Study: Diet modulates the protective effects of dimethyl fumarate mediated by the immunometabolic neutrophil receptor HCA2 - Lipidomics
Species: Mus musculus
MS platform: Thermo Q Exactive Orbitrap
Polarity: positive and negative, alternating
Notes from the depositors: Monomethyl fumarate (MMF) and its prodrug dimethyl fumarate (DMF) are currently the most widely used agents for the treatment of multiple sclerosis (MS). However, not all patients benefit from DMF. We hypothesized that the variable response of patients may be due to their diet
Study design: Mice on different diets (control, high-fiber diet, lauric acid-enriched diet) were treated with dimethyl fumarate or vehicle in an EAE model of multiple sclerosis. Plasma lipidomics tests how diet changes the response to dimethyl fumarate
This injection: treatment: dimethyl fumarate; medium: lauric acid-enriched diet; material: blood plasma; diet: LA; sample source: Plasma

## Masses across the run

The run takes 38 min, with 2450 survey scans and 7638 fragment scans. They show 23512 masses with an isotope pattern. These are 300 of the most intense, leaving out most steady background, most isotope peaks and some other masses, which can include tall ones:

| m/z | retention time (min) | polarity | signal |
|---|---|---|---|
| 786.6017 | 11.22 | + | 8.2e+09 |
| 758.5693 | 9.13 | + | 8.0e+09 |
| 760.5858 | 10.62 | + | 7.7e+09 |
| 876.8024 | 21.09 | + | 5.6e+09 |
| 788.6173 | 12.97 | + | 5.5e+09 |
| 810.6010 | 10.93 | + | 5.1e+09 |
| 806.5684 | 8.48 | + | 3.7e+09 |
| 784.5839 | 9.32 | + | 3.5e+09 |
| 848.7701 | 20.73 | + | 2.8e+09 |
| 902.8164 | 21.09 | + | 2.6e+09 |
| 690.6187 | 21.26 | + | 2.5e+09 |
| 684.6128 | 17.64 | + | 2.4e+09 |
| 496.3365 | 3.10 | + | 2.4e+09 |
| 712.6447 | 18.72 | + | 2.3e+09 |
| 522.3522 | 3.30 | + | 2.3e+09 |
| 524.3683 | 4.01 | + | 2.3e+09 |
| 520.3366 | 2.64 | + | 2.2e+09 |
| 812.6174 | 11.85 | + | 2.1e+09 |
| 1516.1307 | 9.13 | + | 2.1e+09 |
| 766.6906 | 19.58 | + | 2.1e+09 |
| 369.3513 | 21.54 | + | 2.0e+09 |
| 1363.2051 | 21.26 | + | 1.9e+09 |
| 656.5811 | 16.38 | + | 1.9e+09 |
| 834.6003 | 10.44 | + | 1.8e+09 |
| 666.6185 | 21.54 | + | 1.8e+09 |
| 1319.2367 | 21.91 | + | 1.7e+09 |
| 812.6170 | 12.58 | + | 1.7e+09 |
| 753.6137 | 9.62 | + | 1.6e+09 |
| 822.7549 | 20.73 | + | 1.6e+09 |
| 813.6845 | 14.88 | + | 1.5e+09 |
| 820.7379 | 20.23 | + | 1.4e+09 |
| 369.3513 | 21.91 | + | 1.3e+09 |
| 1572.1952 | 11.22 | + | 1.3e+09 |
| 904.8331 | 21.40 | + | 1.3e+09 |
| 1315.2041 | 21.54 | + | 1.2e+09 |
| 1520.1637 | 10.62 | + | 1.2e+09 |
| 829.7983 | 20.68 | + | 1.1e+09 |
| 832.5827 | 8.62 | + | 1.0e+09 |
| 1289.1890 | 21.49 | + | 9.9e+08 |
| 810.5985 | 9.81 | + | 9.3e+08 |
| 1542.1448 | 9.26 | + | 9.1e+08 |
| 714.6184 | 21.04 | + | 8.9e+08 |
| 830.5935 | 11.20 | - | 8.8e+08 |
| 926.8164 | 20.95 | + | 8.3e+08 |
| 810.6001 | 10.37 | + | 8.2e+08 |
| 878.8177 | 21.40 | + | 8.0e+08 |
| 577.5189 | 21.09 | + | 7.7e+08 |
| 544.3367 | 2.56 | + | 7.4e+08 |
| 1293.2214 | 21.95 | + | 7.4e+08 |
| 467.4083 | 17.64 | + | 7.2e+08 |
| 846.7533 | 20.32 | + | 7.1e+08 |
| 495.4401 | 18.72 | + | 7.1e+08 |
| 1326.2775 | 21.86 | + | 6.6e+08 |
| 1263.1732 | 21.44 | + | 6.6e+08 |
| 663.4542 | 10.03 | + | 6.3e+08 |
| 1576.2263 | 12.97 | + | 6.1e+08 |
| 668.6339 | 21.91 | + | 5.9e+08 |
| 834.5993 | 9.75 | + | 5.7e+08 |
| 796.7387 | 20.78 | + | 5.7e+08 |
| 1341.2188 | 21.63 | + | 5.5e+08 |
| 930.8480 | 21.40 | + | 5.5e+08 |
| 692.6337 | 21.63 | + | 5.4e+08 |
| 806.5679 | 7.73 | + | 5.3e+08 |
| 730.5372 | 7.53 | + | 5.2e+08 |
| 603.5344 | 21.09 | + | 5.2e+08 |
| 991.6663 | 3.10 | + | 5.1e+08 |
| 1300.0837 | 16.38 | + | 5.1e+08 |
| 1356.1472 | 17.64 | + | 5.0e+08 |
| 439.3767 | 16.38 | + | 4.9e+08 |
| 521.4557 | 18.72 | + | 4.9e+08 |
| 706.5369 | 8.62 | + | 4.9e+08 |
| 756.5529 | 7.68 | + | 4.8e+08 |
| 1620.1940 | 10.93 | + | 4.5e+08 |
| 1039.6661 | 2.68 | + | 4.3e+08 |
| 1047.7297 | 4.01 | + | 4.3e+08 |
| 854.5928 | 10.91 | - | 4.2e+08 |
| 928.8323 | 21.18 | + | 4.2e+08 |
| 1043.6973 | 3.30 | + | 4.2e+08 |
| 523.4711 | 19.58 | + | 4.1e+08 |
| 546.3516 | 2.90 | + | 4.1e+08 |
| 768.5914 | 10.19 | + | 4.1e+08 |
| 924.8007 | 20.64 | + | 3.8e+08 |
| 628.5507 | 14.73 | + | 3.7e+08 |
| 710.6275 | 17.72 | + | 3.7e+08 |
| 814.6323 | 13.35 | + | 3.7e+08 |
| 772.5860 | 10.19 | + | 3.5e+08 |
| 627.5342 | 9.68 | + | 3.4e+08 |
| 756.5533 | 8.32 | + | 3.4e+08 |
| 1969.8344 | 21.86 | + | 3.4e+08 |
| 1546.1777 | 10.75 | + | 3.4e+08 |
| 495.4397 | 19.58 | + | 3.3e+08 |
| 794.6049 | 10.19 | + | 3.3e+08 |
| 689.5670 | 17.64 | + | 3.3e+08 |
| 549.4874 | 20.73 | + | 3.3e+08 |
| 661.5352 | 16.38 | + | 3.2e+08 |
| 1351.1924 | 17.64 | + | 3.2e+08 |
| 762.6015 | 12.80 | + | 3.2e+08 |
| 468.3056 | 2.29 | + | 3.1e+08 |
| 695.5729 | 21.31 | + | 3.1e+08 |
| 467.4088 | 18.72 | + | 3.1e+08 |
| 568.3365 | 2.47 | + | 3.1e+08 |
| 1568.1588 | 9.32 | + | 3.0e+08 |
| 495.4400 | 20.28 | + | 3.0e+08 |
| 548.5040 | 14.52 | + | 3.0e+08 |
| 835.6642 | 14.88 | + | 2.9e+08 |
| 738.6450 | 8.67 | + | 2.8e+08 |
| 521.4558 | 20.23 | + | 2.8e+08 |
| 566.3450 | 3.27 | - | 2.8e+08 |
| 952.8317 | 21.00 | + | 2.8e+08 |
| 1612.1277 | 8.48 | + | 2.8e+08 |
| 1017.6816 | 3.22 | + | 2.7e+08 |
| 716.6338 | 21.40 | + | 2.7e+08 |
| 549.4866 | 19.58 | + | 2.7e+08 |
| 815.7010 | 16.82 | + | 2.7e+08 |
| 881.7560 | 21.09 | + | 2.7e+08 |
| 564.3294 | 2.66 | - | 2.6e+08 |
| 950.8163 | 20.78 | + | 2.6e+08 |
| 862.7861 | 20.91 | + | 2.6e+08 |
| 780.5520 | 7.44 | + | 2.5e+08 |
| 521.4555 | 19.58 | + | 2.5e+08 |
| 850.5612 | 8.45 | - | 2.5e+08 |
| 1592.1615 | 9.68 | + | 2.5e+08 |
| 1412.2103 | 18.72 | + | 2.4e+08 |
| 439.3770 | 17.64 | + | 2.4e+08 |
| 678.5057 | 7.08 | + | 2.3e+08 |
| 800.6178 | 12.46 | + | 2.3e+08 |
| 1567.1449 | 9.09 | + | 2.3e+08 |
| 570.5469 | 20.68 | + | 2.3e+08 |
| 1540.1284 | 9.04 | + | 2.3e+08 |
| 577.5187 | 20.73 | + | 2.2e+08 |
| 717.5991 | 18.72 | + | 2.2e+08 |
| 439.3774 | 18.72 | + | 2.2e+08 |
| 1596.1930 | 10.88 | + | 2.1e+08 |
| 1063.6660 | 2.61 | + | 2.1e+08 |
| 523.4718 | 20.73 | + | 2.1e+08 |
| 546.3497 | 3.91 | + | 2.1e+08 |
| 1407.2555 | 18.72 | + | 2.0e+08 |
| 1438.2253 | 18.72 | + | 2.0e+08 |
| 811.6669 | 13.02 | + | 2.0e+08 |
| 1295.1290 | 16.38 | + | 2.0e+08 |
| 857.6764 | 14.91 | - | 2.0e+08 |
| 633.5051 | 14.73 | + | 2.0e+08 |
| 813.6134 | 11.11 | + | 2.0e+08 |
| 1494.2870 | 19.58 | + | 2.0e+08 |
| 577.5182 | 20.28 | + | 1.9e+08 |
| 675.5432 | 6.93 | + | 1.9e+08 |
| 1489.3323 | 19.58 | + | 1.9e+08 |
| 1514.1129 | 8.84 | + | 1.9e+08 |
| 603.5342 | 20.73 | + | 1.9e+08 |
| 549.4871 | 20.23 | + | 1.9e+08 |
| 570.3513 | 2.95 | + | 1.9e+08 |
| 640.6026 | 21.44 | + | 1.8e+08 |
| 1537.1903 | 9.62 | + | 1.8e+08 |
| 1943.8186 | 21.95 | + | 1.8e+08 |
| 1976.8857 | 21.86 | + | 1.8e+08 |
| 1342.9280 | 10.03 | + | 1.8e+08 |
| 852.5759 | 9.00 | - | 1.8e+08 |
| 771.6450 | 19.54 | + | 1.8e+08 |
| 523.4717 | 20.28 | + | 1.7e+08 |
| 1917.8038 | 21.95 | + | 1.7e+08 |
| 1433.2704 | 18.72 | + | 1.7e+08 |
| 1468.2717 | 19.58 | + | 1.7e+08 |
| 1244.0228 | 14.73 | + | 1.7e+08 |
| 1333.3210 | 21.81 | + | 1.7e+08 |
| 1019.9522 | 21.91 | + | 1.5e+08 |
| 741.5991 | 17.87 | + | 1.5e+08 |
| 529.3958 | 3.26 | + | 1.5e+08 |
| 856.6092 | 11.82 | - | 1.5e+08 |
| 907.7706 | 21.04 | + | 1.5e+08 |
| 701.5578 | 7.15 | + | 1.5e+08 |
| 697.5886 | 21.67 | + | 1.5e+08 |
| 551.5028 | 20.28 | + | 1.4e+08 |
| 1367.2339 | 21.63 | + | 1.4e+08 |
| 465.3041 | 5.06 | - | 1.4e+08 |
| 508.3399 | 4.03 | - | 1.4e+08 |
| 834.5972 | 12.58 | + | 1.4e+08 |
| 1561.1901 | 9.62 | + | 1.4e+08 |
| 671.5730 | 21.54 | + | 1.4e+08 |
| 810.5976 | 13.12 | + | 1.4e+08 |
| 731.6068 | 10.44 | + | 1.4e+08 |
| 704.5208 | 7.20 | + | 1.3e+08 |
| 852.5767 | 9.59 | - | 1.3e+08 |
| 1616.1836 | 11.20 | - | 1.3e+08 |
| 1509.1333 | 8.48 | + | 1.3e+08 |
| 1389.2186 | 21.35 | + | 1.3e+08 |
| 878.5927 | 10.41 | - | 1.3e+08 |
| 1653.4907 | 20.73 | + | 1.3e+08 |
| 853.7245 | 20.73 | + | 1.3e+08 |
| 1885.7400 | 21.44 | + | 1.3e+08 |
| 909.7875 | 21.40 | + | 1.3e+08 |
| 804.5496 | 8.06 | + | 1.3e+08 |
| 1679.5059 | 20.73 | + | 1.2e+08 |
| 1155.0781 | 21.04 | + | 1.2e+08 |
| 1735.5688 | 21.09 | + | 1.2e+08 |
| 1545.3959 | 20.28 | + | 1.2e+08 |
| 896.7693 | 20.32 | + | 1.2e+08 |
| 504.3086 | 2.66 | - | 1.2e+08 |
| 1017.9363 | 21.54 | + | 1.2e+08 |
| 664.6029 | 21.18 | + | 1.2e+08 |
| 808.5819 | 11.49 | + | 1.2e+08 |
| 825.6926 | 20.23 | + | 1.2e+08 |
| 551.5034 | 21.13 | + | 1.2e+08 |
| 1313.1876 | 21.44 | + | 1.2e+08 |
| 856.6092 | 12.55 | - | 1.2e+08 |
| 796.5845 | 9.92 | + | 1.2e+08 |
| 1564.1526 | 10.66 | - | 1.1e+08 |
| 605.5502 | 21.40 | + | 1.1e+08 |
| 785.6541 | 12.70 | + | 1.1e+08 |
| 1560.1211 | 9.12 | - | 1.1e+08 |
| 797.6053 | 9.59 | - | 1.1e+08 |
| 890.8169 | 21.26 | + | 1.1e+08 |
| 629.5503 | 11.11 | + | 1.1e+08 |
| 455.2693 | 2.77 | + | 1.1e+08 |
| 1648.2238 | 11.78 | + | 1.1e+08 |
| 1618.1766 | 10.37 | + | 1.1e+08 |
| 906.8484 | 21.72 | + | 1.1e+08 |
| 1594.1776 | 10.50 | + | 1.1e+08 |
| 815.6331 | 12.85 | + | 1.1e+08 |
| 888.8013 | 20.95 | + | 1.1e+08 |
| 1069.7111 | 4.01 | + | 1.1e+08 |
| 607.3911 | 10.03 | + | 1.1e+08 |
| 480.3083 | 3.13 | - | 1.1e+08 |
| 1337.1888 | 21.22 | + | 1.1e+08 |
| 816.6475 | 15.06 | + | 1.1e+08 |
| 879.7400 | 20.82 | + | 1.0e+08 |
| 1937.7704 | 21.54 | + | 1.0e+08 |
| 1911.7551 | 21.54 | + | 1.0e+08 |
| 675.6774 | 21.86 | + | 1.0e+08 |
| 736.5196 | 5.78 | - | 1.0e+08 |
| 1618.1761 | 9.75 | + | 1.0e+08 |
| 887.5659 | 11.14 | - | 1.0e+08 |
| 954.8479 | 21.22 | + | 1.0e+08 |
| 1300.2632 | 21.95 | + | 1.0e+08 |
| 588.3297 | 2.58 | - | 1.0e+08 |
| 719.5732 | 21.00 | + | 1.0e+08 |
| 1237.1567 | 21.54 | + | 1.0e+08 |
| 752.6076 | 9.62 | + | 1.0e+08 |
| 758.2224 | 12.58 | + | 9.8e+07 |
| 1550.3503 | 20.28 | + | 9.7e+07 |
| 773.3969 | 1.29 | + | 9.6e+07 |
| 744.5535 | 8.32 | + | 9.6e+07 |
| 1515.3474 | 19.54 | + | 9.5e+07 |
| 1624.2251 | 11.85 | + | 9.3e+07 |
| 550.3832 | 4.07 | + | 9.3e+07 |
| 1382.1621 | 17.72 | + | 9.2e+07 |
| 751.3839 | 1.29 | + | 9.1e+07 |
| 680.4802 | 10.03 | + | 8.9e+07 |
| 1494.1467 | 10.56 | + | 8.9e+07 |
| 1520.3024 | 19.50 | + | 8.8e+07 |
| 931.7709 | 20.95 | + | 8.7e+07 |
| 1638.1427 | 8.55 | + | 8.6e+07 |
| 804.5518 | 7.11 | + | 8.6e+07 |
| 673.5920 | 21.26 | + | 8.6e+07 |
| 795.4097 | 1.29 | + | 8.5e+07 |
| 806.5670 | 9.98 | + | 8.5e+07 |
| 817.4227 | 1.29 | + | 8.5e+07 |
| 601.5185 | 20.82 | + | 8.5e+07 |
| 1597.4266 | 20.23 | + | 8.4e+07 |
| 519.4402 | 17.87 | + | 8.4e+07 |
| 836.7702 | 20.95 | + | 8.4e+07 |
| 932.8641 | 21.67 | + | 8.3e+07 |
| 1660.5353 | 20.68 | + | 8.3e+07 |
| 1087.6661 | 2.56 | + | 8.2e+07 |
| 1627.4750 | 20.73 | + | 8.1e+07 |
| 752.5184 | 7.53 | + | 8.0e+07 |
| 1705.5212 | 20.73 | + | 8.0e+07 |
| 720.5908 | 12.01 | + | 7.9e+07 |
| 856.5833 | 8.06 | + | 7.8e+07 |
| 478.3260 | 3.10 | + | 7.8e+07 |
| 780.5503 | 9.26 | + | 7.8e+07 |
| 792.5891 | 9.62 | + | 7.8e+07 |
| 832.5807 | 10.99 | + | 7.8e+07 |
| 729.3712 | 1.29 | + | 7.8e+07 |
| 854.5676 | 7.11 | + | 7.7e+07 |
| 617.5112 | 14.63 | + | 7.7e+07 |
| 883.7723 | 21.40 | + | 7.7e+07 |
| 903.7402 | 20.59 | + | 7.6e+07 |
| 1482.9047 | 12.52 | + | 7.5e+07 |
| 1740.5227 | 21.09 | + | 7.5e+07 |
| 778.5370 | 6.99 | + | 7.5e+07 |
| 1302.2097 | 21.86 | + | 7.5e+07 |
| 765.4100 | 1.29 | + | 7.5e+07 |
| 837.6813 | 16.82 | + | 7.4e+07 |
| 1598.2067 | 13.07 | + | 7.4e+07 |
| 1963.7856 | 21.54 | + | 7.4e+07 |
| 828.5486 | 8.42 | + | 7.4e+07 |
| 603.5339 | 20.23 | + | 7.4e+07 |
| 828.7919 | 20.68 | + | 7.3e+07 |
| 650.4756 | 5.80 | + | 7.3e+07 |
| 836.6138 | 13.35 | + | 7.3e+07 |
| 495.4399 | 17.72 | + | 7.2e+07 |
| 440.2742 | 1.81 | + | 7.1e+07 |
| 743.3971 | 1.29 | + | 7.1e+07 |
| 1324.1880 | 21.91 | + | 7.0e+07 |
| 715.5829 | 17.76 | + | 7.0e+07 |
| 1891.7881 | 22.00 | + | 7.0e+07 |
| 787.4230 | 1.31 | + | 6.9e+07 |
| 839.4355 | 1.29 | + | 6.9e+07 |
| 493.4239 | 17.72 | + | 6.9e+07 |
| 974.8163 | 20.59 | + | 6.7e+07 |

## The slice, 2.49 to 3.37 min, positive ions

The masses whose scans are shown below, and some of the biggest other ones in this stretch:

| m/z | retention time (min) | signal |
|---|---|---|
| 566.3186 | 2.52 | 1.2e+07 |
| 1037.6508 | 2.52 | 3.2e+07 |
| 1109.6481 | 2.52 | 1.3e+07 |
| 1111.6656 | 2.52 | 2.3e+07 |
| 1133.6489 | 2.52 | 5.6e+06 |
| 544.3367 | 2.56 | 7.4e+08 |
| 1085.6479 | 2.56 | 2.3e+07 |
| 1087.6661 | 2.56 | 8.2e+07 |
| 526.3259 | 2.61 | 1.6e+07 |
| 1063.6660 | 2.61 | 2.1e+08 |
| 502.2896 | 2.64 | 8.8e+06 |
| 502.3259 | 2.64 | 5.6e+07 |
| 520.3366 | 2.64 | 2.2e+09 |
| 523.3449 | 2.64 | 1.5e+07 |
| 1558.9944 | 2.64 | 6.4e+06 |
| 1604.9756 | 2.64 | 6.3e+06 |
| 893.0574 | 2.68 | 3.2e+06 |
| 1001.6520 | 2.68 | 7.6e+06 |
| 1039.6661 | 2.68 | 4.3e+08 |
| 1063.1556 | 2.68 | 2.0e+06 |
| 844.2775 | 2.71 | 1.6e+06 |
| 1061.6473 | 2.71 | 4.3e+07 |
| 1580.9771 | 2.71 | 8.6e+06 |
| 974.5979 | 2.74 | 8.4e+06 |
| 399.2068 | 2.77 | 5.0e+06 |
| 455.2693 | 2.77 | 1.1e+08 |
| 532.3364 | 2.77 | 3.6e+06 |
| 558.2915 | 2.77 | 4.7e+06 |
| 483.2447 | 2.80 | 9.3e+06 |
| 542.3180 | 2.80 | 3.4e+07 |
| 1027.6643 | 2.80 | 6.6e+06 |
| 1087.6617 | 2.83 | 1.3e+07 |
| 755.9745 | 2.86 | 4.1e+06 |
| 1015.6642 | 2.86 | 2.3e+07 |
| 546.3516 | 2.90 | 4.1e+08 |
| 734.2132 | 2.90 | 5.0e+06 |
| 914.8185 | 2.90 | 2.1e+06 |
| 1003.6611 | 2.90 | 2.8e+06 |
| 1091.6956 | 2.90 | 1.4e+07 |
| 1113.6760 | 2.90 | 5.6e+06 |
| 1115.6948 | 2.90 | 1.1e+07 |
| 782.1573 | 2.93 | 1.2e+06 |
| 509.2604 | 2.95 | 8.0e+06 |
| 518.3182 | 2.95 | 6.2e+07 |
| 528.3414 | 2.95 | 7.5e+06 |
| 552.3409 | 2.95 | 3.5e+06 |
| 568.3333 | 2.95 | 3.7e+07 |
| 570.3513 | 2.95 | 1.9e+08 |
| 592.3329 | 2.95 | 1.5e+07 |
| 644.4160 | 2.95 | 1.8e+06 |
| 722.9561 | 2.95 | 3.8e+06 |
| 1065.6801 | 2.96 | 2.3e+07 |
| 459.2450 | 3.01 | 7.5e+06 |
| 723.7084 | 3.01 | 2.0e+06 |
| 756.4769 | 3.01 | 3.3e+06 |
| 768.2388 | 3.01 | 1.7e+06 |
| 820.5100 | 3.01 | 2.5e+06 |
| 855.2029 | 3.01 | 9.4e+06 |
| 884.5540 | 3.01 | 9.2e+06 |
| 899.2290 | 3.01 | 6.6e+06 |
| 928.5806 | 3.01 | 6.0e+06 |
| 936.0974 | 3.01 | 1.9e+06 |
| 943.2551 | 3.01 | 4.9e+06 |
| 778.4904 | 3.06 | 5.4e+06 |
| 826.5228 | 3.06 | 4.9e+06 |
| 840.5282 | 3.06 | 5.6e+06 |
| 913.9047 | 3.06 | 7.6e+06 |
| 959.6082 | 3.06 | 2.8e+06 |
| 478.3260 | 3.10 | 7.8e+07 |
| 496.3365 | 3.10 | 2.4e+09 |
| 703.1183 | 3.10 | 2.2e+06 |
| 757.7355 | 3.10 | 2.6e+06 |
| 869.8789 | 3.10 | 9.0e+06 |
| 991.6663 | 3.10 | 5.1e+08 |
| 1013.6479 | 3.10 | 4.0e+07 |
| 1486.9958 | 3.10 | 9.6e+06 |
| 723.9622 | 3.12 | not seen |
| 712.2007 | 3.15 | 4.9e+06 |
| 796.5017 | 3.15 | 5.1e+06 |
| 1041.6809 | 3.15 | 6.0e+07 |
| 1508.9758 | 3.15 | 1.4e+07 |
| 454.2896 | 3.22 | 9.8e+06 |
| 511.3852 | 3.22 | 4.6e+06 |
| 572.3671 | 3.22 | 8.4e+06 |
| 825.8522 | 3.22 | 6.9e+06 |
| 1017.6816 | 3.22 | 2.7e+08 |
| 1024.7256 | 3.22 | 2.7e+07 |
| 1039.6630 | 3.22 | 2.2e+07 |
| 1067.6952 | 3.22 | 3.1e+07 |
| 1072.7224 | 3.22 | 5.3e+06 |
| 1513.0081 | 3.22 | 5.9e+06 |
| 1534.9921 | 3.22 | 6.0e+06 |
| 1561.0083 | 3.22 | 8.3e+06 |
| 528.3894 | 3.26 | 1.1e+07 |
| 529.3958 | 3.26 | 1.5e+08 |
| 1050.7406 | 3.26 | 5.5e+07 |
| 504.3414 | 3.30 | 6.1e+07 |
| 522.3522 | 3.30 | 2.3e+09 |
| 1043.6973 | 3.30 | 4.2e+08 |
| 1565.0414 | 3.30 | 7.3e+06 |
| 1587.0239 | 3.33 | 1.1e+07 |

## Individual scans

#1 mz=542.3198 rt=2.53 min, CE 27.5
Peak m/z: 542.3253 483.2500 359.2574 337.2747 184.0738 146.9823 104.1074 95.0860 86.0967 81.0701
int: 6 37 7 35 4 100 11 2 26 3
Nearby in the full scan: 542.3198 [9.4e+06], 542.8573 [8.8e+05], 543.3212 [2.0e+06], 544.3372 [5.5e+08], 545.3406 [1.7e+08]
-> Composition C26H50NNaO7P+; not identified further. (p = 0.98).
Assigned peaks: 542.3253 C26H50NNaO7P+ precursor | 483.2500 C23H41NaO7P+ (C3H9N lost) | 146.9823 C2H5NaO4P+ | 104.1074 C5H14NO+ | 86.0967 C5H12N+

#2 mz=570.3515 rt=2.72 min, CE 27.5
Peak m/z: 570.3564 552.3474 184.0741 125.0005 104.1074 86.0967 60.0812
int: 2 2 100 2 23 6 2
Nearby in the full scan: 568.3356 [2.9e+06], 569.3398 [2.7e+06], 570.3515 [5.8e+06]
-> Composition C30H53NO7P+; not identified further. (p = 1.00).
Assigned peaks: 570.3564 C30H53NO7P+ precursor | 184.0741 C5H15NO4P+ | 104.1074 C5H14NO+ | 86.0967 C5H12N+

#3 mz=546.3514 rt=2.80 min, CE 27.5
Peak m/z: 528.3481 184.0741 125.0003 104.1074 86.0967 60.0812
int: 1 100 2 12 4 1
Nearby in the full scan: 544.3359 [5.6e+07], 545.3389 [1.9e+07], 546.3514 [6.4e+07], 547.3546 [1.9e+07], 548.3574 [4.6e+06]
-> Probably LPC 20:3, C28H52NO7P, as [M+H]+. (p = 0.72).
Assigned peaks: 184.0741 C5H15NO4P+ | 104.1074 C5H14NO+ | 86.0967 C5H12N+

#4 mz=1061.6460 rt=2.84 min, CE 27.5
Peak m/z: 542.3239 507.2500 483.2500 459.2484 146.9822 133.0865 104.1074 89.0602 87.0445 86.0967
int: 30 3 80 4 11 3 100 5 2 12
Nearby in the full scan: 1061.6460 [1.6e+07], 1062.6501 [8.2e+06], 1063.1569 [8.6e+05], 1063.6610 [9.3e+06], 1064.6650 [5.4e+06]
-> This mass peaks at the same time as that of scan 1, and the two masses fit one molecule, C26H50NO7P, as [M+Na]+ there and [2M+Na]+ here. A weak lead: LPC 18:2, C26H50NO7P, [2M+Na]+. This ion alone may not settle the call. (p = 0.51).
Assigned peaks: 146.9822 C2H5NaO4P+ | 104.1074 C5H14NO+ | 86.0967 C5H12N+

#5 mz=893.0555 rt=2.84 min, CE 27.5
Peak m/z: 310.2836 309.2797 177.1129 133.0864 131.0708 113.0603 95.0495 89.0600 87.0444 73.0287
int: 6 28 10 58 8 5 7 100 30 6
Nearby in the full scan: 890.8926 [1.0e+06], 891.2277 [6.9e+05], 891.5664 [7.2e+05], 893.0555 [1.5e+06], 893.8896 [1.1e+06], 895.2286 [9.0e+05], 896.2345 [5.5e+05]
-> By mass alone: 89.0600 C4H9O2+, 87.0444 C4H7O2+, 73.0287 C3H5O2+. Commonly read as 89.0600 (polyethylene glycol unit), though other structures fit.

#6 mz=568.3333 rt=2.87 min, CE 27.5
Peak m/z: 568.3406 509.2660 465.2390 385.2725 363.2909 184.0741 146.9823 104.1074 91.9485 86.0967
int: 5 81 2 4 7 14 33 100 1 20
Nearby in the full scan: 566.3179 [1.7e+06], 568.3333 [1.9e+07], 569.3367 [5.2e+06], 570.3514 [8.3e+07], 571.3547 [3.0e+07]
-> Elutes with scan 3, and together they fit one molecule, C28H52NO7P, as [M+H]+ there and [M+Na]+ here. That would make the ion C28H52NNaO7P+.
Assigned peaks: 568.3406 C28H52NNaO7P+ precursor | 509.2660 C25H43NaO7P+ (C3H9N lost) | 146.9823 C2H5NaO4P+ | 104.1074 C5H14NO+ | 86.0967 C5H12N+

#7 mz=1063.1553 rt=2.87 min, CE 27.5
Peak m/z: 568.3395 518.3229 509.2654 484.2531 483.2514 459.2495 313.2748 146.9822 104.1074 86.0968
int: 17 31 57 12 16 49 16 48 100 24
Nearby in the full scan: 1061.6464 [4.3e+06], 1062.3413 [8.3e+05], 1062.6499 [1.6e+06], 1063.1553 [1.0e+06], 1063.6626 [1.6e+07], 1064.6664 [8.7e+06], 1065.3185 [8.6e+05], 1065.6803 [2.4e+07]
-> By mass alone: 104.1074 C5H14NO+, 86.0968 C5H12N+. Commonly read as 104.1074 (choline), though other structures fit.

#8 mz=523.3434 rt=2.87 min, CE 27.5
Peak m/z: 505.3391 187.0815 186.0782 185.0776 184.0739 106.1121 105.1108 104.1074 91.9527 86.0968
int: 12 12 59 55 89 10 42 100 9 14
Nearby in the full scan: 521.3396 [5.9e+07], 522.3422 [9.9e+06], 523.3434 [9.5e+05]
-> By mass alone: 104.1074 C5H14NO+, 86.0968 C5H12N+. Commonly read as 104.1074 (choline), though other structures fit.

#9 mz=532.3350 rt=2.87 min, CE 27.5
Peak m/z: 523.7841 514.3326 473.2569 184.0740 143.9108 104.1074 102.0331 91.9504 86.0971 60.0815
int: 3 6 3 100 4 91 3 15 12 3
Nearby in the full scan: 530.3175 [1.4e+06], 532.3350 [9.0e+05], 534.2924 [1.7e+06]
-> Probably LPC 19:3, C27H50NO7P, as [M+H]+. (p = 0.75).
Assigned peaks: 514.3326 C27H49NO6P+ (H2O lost) | 184.0740 C5H15NO4P+ | 104.1074 C5H14NO+ | 86.0971 C5H12N+

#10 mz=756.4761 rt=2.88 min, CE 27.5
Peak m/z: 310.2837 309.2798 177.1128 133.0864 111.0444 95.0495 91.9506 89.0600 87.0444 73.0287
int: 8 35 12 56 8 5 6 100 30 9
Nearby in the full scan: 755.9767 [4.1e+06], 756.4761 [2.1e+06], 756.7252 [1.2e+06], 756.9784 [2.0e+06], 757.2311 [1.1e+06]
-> By mass alone: 89.0600 C4H9O2+, 87.0444 C4H7O2+, 73.0287 C3H5O2+. Commonly read as 89.0600 (polyethylene glycol unit), though other structures fit. The spectrum may be mixed.

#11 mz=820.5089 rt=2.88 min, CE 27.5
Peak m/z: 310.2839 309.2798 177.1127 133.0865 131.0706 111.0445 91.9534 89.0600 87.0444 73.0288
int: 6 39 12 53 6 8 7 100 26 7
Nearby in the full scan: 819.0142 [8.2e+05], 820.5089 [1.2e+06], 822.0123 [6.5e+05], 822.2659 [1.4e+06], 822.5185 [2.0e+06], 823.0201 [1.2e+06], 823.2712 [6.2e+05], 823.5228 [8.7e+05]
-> By mass alone: 89.0600 C4H9O2+, 87.0444 C4H7O2+, 73.0288 C3H5O2+. Commonly read as 89.0600 (polyethylene glycol unit), though other structures fit.

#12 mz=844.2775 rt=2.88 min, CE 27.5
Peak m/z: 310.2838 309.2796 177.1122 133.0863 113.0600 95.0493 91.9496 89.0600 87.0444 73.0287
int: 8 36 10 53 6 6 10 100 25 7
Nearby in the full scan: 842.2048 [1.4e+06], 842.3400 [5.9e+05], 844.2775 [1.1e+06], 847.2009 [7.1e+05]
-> By mass alone: 89.0600 C4H9O2+, 87.0444 C4H7O2+, 73.0287 C3H5O2+. Commonly read as 89.0600 (polyethylene glycol unit), though other structures fit.

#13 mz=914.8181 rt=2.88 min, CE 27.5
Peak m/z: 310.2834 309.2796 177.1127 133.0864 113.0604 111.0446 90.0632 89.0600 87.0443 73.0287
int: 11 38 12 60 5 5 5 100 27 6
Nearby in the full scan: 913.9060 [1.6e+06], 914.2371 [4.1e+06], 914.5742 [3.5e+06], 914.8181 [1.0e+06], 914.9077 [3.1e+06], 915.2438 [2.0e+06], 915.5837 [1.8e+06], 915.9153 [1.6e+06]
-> Ion formula probably C58H108NO6+. This spectrum alone may not be enough to confirm it. (p = 0.64) The spectrum may be mixed.
Assigned peaks: 309.2796 C20H37O2+ | 113.0604 C6H9O2+ | 111.0446 C6H7O2+ | 87.0443 C4H7O2+ | 73.0287 C3H5O2+

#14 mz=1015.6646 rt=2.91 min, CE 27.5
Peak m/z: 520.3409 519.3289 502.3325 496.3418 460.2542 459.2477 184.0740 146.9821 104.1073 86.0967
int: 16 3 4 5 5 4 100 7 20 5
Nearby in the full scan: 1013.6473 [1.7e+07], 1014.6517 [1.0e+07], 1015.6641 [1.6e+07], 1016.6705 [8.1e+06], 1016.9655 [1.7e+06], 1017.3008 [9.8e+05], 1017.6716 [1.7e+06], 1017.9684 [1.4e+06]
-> Ion formula probably C48H100N2NaO14P2+. What was isolated is the M+2 isotope of that ion. (p = 0.55)

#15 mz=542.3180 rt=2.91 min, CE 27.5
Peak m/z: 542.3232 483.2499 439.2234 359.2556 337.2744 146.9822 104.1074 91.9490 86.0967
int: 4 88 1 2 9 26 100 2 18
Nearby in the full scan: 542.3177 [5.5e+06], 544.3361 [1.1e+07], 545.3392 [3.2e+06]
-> Likely formula C26H50NO7P ([M+Na]+, ion C26H50NNaO7P+). (p = 0.99). Likely class: Glycerophospholipids.
Assigned peaks: 542.3232 C26H50NNaO7P+ precursor | 483.2499 C23H41NaO7P+ (C3H9N lost) | 146.9822 C2H5NaO4P+ | 104.1074 C5H14NO+ | 86.0967 C5H12N+

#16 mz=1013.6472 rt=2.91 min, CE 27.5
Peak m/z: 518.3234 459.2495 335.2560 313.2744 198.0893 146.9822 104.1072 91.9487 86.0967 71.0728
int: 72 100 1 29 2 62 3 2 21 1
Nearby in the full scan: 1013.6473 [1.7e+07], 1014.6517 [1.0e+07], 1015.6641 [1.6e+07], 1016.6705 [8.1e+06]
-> Composition C48H100N2NaO14P2+; not identified further. (p = 0.99).
Assigned peaks: 146.9822 C2H5NaO4P+ | 86.0967 C5H12N+

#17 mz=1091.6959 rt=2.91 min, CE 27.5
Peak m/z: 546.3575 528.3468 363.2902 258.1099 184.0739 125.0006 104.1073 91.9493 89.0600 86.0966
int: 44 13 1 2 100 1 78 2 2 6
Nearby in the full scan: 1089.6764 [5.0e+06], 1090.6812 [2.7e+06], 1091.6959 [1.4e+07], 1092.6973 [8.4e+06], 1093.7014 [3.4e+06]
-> Appears at about the same time as scan 3, and the two masses fit one molecule, C28H52NO7P, as [M+H]+ there and [2M+H]+ here. The ion is then C56H105N2O14P2+.
Assigned peaks: 184.0739 C5H15NO4P+ | 104.1073 C5H14NO+ | 86.0966 C5H12N+

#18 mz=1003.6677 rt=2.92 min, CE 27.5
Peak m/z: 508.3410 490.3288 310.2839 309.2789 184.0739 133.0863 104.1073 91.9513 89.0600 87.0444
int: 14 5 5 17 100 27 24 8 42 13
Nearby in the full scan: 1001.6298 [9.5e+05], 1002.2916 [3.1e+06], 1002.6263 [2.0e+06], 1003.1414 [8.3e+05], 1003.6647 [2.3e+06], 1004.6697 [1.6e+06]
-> By mass alone: 104.1073 C5H14NO+, 89.0600 C4H9O2+, 87.0444 C4H7O2+. Commonly read as 104.1073 (choline), 89.0600 (polyethylene glycol unit), though other structures fit.

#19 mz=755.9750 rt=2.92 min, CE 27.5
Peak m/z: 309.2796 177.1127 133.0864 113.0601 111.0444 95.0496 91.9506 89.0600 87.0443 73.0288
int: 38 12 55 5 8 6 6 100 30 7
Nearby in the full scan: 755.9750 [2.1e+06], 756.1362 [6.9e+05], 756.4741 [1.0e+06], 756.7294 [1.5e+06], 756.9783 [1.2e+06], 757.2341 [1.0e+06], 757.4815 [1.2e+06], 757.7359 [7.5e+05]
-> By mass alone: 89.0600 C4H9O2+, 87.0443 C4H7O2+, 73.0288 C3H5O2+. Commonly read as 89.0600 (polyethylene glycol unit), though other structures fit.

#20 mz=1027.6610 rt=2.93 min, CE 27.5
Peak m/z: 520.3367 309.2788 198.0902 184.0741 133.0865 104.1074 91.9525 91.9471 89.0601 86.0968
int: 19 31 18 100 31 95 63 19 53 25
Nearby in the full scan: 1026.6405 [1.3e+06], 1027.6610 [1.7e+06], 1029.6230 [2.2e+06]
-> By mass alone: 104.1074 C5H14NO+, 89.0601 C4H9O2+, 86.0968 C5H12N+. Commonly read as 104.1074 (choline), 89.0601 (polyethylene glycol unit), though other structures fit.

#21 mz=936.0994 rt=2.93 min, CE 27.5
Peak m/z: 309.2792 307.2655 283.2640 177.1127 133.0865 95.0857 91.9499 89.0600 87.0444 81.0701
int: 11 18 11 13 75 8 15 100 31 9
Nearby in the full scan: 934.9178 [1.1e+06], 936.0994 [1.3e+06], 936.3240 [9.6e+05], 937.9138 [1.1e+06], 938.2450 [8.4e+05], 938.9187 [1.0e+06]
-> By mass alone: 95.0857 C7H11+, 89.0600 C4H9O2+, 87.0444 C4H7O2+, 81.0701 C6H9+. Commonly read as 89.0600 (polyethylene glycol unit), though other structures fit.

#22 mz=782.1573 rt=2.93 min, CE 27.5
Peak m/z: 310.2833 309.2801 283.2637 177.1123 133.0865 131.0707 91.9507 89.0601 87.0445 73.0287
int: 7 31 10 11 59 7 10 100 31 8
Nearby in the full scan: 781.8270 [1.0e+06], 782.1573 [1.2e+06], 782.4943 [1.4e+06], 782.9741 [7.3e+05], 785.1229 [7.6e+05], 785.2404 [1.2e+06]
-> By mass alone: 89.0601 C4H9O2+, 87.0445 C4H7O2+, 73.0287 C3H5O2+. Commonly read as 89.0601 (polyethylene glycol unit), though other structures fit. The spectrum may be mixed.

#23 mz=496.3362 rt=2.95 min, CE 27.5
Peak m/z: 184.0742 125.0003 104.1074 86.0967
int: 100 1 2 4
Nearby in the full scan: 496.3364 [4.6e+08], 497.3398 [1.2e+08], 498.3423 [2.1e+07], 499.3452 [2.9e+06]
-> Composition C24H51NO7P+; not identified further. (p = 0.99).
Assigned peaks: 184.0742 C5H15NO4P+

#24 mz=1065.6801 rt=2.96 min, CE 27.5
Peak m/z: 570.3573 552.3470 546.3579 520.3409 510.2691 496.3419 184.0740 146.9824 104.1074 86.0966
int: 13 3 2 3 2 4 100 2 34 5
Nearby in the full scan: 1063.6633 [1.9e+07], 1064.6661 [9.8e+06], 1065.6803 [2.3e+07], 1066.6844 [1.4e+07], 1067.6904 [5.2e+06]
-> By mass alone: 104.1074 C5H14NO+, 86.0966 C5H12N+. Commonly read as 104.1074 (choline), though other structures fit.

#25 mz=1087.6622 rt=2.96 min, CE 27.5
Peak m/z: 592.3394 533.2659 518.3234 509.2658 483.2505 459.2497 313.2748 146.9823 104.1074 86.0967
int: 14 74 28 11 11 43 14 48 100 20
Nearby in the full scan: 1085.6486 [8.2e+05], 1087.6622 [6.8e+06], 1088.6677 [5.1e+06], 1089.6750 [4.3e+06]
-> By mass alone: 104.1074 C5H14NO+, 86.0967 C5H12N+. Commonly read as 104.1074 (choline), 86.0967 (leucine or isoleucine immonium), though other structures fit.

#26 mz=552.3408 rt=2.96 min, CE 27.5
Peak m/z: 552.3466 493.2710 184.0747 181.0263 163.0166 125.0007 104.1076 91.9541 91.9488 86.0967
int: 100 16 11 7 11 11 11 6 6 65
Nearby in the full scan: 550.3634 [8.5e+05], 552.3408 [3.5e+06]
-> Neutral losses: C3H9N to 493.2710. By mass alone: 104.1076 C5H14NO+, 86.0967 C5H12N+. Commonly read as 104.1076 (choline), though other structures fit.

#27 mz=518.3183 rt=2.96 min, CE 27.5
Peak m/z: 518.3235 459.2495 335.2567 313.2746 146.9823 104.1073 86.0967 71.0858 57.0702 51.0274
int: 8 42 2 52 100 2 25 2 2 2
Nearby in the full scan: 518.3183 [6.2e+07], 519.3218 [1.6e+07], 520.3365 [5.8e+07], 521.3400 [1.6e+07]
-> Composition C24H50NNaO7P+; not identified further. (p = 1.00). Likely class: Glycerophospholipids.
Assigned peaks: 518.3235 C24H50NNaO7P+ precursor | 459.2495 C21H41NaO7P+ (C3H9N lost) | 313.2746 C19H37O3+ | 146.9823 C2H5NaO4P+ | 86.0967 C5H12N+

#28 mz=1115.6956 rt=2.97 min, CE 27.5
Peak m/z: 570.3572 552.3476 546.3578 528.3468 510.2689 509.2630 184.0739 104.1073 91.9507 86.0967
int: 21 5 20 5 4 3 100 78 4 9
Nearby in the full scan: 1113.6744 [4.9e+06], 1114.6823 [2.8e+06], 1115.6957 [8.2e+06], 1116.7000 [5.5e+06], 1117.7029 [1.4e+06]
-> Ion formula probably C56H104N2NaO14P2+. What was isolated is the M+2 isotope of that ion. (p = 0.81)

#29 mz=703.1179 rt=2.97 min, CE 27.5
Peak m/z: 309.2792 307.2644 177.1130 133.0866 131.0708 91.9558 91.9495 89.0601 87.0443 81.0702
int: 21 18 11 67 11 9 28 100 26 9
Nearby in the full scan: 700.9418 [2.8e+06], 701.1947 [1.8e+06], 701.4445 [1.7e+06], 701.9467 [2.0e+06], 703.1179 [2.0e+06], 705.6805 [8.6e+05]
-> By mass alone: 89.0601 C4H9O2+, 87.0443 C4H7O2+, 81.0702 C6H9+. Commonly read as 89.0601 (polyethylene glycol unit), though other structures fit.

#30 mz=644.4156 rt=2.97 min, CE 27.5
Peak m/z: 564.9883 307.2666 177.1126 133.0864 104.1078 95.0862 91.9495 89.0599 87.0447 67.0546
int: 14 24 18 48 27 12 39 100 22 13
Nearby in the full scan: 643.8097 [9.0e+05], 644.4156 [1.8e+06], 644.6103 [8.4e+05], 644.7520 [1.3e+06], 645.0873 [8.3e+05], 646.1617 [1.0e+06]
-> By mass alone: 104.1078 C5H14NO+, 95.0862 C7H11+, 89.0599 C4H9O2+, 87.0447 C4H7O2+, 67.0546 C5H7+. Commonly read as 104.1078 (choline), 89.0599 (polyethylene glycol unit), though other structures fit. The spectrum may be mixed.

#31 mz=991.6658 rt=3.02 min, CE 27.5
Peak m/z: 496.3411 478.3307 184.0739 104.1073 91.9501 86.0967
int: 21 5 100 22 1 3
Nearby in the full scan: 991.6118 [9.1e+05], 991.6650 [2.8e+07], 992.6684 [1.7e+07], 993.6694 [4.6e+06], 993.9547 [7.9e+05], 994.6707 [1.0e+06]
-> Appears at about the same time as scan 23, and the two masses fit one molecule, C24H50NO7P, as [M+H]+ there and [2M+H]+ here. That would make the ion C48H101N2O14P2+.
Assigned peaks: 184.0739 C5H15NO4P+ | 104.1073 C5H14NO+

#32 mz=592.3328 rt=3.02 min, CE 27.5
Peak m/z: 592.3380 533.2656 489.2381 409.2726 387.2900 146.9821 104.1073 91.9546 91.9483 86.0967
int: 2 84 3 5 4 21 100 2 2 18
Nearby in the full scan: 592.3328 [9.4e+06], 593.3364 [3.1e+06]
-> A weak lead: LPC 22:5, C30H52NO7P, [M+Na]+. (p = 0.57).
Assigned peaks: 592.3380 C30H52NNaO7P+ precursor | 533.2656 C27H43NaO7P+ (C3H9N lost) | 146.9821 C2H5NaO4P+ | 104.1073 C5H14NO+ | 86.0967 C5H12N+

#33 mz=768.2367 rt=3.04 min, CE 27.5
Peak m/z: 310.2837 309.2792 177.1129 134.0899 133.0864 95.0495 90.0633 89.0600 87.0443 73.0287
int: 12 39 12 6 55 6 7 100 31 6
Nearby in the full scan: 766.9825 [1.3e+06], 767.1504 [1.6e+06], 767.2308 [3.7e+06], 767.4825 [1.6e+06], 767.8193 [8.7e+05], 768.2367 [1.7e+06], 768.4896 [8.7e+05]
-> By mass alone: 89.0600 C4H9O2+, 87.0443 C4H7O2+, 73.0287 C3H5O2+. Commonly read as 89.0600 (polyethylene glycol unit), though other structures fit. The spectrum may be mixed.

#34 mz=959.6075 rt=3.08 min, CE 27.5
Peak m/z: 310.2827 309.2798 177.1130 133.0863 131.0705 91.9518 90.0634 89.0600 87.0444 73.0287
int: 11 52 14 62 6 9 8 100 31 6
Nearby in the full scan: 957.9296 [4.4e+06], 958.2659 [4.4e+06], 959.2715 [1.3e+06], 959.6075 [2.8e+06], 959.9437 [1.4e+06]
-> Ion formula probably C46H93N2O14P2+. This spectrum alone may not be enough to confirm it. (p = 0.68).
Assigned peaks: 309.2798 C20H37O2+ | 177.1130 C8H17O4+ | 133.0863 C6H13O3+ | 131.0705 C6H11O3+ | 89.0600 C4H9O2+ | 87.0444 C4H7O2+ | 73.0287 C3H5O2+

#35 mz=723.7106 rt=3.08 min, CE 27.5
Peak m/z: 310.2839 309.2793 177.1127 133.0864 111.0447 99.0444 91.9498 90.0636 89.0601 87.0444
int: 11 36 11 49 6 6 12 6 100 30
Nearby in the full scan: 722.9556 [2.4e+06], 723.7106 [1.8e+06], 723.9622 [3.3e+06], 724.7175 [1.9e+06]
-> By mass alone: 89.0601 C4H9O2+, 87.0444 C4H7O2+. Commonly read as 89.0601 (polyethylene glycol unit), though other structures fit. The spectrum may be mixed.

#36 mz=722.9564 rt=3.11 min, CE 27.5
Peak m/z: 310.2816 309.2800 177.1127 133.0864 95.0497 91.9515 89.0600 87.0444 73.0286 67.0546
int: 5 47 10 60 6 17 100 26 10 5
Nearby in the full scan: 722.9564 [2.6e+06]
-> By mass alone: 89.0600 C4H9O2+, 87.0444 C4H7O2+, 73.0286 C3H5O2+, 67.0546 C5H7+. Commonly read as 89.0600 (polyethylene glycol unit), though other structures fit.

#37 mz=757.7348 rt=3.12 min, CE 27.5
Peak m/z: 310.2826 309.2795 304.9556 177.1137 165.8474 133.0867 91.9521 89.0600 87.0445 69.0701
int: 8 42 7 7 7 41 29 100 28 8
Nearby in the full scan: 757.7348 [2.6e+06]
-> By mass alone: 89.0600 C4H9O2+, 87.0445 C4H7O2+, 69.0701 C5H9+. Commonly read as 89.0600 (polyethylene glycol unit), though other structures fit.

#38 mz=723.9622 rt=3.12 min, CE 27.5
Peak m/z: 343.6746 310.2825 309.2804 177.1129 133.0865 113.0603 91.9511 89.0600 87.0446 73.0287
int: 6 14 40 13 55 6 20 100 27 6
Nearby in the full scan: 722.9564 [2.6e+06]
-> By mass alone: 89.0600 C4H9O2+, 87.0446 C4H7O2+, 73.0287 C3H5O2+. Commonly read as 89.0600 (polyethylene glycol unit), though other structures fit.

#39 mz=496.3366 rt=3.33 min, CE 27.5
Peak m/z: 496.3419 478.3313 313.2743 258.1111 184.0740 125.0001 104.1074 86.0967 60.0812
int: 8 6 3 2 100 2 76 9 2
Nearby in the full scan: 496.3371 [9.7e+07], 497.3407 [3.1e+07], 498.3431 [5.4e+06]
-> LPC 16:0, C24H51NO7P, [M]+ (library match). Branching and the place of the chain on the backbone are not determined.
Assigned peaks: 496.3419 C24H51NO7P+ precursor | 478.3313 C24H49NO6P+ (H2O lost) | 313.2743 C19H37O3+ | 258.1111 C8H21NO6P+ | 184.0740 C5H15NO4P+ | 125.0001 C2H6O4P+ | 104.1074 C5H14NO+ | 86.0967 C5H12N+ | 60.0812 C3H10N+

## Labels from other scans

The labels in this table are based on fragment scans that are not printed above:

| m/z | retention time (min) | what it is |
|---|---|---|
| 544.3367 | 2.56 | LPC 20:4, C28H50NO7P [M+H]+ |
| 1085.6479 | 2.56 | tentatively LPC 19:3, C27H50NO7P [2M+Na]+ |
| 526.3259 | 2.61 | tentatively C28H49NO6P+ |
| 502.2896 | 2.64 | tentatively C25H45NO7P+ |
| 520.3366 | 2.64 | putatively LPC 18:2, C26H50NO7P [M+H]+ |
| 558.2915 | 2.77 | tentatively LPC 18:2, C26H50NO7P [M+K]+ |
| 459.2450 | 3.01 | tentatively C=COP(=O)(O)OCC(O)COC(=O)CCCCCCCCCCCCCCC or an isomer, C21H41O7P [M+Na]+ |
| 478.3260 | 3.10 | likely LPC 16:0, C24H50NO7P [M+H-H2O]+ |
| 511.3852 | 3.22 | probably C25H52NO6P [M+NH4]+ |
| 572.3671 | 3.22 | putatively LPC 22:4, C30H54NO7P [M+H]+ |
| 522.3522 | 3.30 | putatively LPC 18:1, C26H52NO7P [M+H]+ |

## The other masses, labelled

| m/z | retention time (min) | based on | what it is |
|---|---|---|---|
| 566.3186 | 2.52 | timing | probably [M+Na]+ of the molecule that gives 544.3367 (LPC 20:4) |
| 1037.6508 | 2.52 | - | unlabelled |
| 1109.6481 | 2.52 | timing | probably [2M+Na]+ of the molecule that gives 544.3367 (LPC 20:4) |
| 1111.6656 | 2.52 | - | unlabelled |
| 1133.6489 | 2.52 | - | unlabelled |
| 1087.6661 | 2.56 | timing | probably [2M+H]+ of the molecule that gives 544.3367 (LPC 20:4) |
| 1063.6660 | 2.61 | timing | probably [2M+H]+ of the molecule that gives 1085.6479 (tentatively LPC 19:3) |
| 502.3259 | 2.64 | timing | probably [M+H-H2O]+ of the molecule that gives 520.3366 (putatively LPC 18:2) |
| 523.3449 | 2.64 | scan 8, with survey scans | probably an isotope peak of 520.3366 |
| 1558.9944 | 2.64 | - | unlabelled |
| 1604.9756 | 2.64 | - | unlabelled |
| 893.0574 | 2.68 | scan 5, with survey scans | probably an isotope peak of 892.5525 |
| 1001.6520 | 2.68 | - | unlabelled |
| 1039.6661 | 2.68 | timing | probably [2M+H]+ of the molecule that gives 520.3366 (putatively LPC 18:2) |
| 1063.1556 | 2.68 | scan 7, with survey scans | probably an isotope peak of 1062.1497 |
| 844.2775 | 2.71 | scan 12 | unlabelled |
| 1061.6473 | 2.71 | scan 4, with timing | probably [2M+Na]+ of the molecule that gives 558.2915 (tentatively LPC 18:2) |
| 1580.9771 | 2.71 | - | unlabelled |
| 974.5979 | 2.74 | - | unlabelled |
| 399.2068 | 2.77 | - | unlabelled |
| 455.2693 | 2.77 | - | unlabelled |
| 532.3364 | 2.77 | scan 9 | likely LPC 19:3, C27H50NO7P [M+H]+ |
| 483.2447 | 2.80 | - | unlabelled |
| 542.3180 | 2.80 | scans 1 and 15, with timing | probably [M+Na]+ of the molecule that gives 558.2915 (tentatively LPC 18:2) |
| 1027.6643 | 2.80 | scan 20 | unlabelled |
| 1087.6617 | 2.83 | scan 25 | unlabelled |
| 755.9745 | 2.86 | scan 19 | unlabelled |
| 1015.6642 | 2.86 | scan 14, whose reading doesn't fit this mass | unlabelled |
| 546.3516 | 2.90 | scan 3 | likely LPC 20:3, C28H52NO7P [M+H]+ |
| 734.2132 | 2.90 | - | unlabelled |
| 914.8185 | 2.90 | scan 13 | tentatively C58H108NO6+ (the spectrum may be mixed) |
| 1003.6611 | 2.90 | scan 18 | unlabelled |
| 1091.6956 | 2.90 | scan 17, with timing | probably [2M+H]+ of the molecule that gives 546.3516 (likely LPC 20:3) |
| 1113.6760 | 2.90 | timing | probably [2M+Na]+ of the molecule that gives 546.3516 (likely LPC 20:3) |
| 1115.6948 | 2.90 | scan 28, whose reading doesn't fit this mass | unlabelled |
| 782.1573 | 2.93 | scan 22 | unlabelled |
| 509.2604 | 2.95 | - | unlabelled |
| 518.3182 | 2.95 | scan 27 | C24H50NNaO7P+ |
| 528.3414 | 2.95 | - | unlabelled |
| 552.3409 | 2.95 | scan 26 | unlabelled |
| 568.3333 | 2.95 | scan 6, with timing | probably [M+Na]+ of the molecule that gives 546.3516 (likely LPC 20:3) |
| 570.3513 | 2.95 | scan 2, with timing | probably [M+H]+ of the molecule that gives 592.3329 (tentatively LPC 22:5) |
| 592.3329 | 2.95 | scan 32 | tentatively LPC 22:5, C30H52NO7P [M+Na]+ |
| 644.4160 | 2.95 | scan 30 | unlabelled |
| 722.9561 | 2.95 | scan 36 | unlabelled |
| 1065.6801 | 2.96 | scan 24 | unlabelled |
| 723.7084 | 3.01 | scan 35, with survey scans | probably an isotope peak of 723.2071 |
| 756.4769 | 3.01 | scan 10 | unlabelled |
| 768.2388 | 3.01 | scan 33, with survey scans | probably an isotope peak of 767.2324 |
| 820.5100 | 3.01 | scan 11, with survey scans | probably an isotope peak of 820.1779 |
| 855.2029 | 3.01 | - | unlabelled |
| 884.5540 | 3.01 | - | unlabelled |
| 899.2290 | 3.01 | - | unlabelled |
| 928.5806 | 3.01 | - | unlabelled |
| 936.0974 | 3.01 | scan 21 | unlabelled |
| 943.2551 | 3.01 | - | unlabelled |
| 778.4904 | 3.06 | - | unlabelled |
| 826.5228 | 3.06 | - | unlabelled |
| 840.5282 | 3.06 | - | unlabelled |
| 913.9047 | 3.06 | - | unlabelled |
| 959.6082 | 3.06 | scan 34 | tentatively C46H93N2O14P2+ |
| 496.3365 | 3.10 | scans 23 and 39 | putatively LPC 16:0, C24H51NO7P [M]+ |
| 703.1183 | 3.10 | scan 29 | unlabelled |
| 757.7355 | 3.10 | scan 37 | unlabelled |
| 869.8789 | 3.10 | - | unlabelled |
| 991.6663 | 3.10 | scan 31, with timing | probably [2M+H]+ of the molecule that gives 478.3260 (likely LPC 16:0) |
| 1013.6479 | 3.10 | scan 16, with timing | probably [2M+Na]+ of the molecule that gives 478.3260 (likely LPC 16:0) |
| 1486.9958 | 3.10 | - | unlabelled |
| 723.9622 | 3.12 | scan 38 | unlabelled |
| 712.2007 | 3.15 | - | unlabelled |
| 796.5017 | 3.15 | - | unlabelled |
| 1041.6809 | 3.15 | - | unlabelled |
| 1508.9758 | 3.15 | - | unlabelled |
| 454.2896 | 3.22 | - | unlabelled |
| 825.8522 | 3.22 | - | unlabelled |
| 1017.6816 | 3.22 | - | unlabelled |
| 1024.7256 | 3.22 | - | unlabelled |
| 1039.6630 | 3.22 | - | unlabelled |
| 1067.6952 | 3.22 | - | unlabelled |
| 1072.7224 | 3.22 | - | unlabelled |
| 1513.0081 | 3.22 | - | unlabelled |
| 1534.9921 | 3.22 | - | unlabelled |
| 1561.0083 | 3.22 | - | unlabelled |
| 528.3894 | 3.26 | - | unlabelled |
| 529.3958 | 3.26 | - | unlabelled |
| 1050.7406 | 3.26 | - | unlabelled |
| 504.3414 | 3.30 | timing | probably [M+H-H2O]+ of the molecule that gives 522.3522 (putatively LPC 18:1) |
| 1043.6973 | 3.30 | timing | probably [2M+H]+ of the molecule that gives 522.3522 (putatively LPC 18:1) |
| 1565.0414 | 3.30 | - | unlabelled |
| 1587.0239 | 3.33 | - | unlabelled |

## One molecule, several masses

- At 2.56 min, 4 masses probably come from one molecule, LPC 20:4 (C28H50NO7P): 544.3367 [M+H]+, 566.3186 [M+Na]+, 1087.6661 [2M+H]+ and 1109.6481 [2M+Na]+.
- At 2.56 min, 2 masses probably come from one molecule, tentatively LPC 19:3 (C27H50NO7P): 1085.6479 [2M+Na]+ and 1063.6660 [2M+H]+.
- At 2.64 min, 3 masses probably come from one molecule, putatively LPC 18:2 (C26H50NO7P): 520.3366 [M+H]+, 502.3259 [M+H-H2O]+ and 1039.6661 [2M+H]+.
- At 2.77 min, 3 masses probably come from one molecule, tentatively LPC 18:2 (C26H50NO7P): 558.2915 [M+K]+, 542.3180 [M+Na]+ and 1061.6473 [2M+Na]+.
- At 2.90 min, 4 masses probably come from one molecule, likely LPC 20:3 (C28H52NO7P): 546.3516 [M+H]+, 568.3333 [M+Na]+, 1091.6956 [2M+H]+ and 1113.6760 [2M+Na]+.
- At 2.95 min, 2 masses probably come from one molecule, tentatively LPC 22:5 (C30H52NO7P): 592.3329 [M+Na]+ and 570.3513 [M+H]+.
- At 3.10 min, 3 masses probably come from one molecule, likely LPC 16:0 (C24H50NO7P): 478.3260 [M+H-H2O]+, 991.6663 [2M+H]+ and 1013.6479 [2M+Na]+.
- At 3.30 min, 3 masses probably come from one molecule, putatively LPC 18:1 (C26H52NO7P): 522.3522 [M+H]+, 504.3414 [M+H-H2O]+ and 1043.6973 [2M+H]+.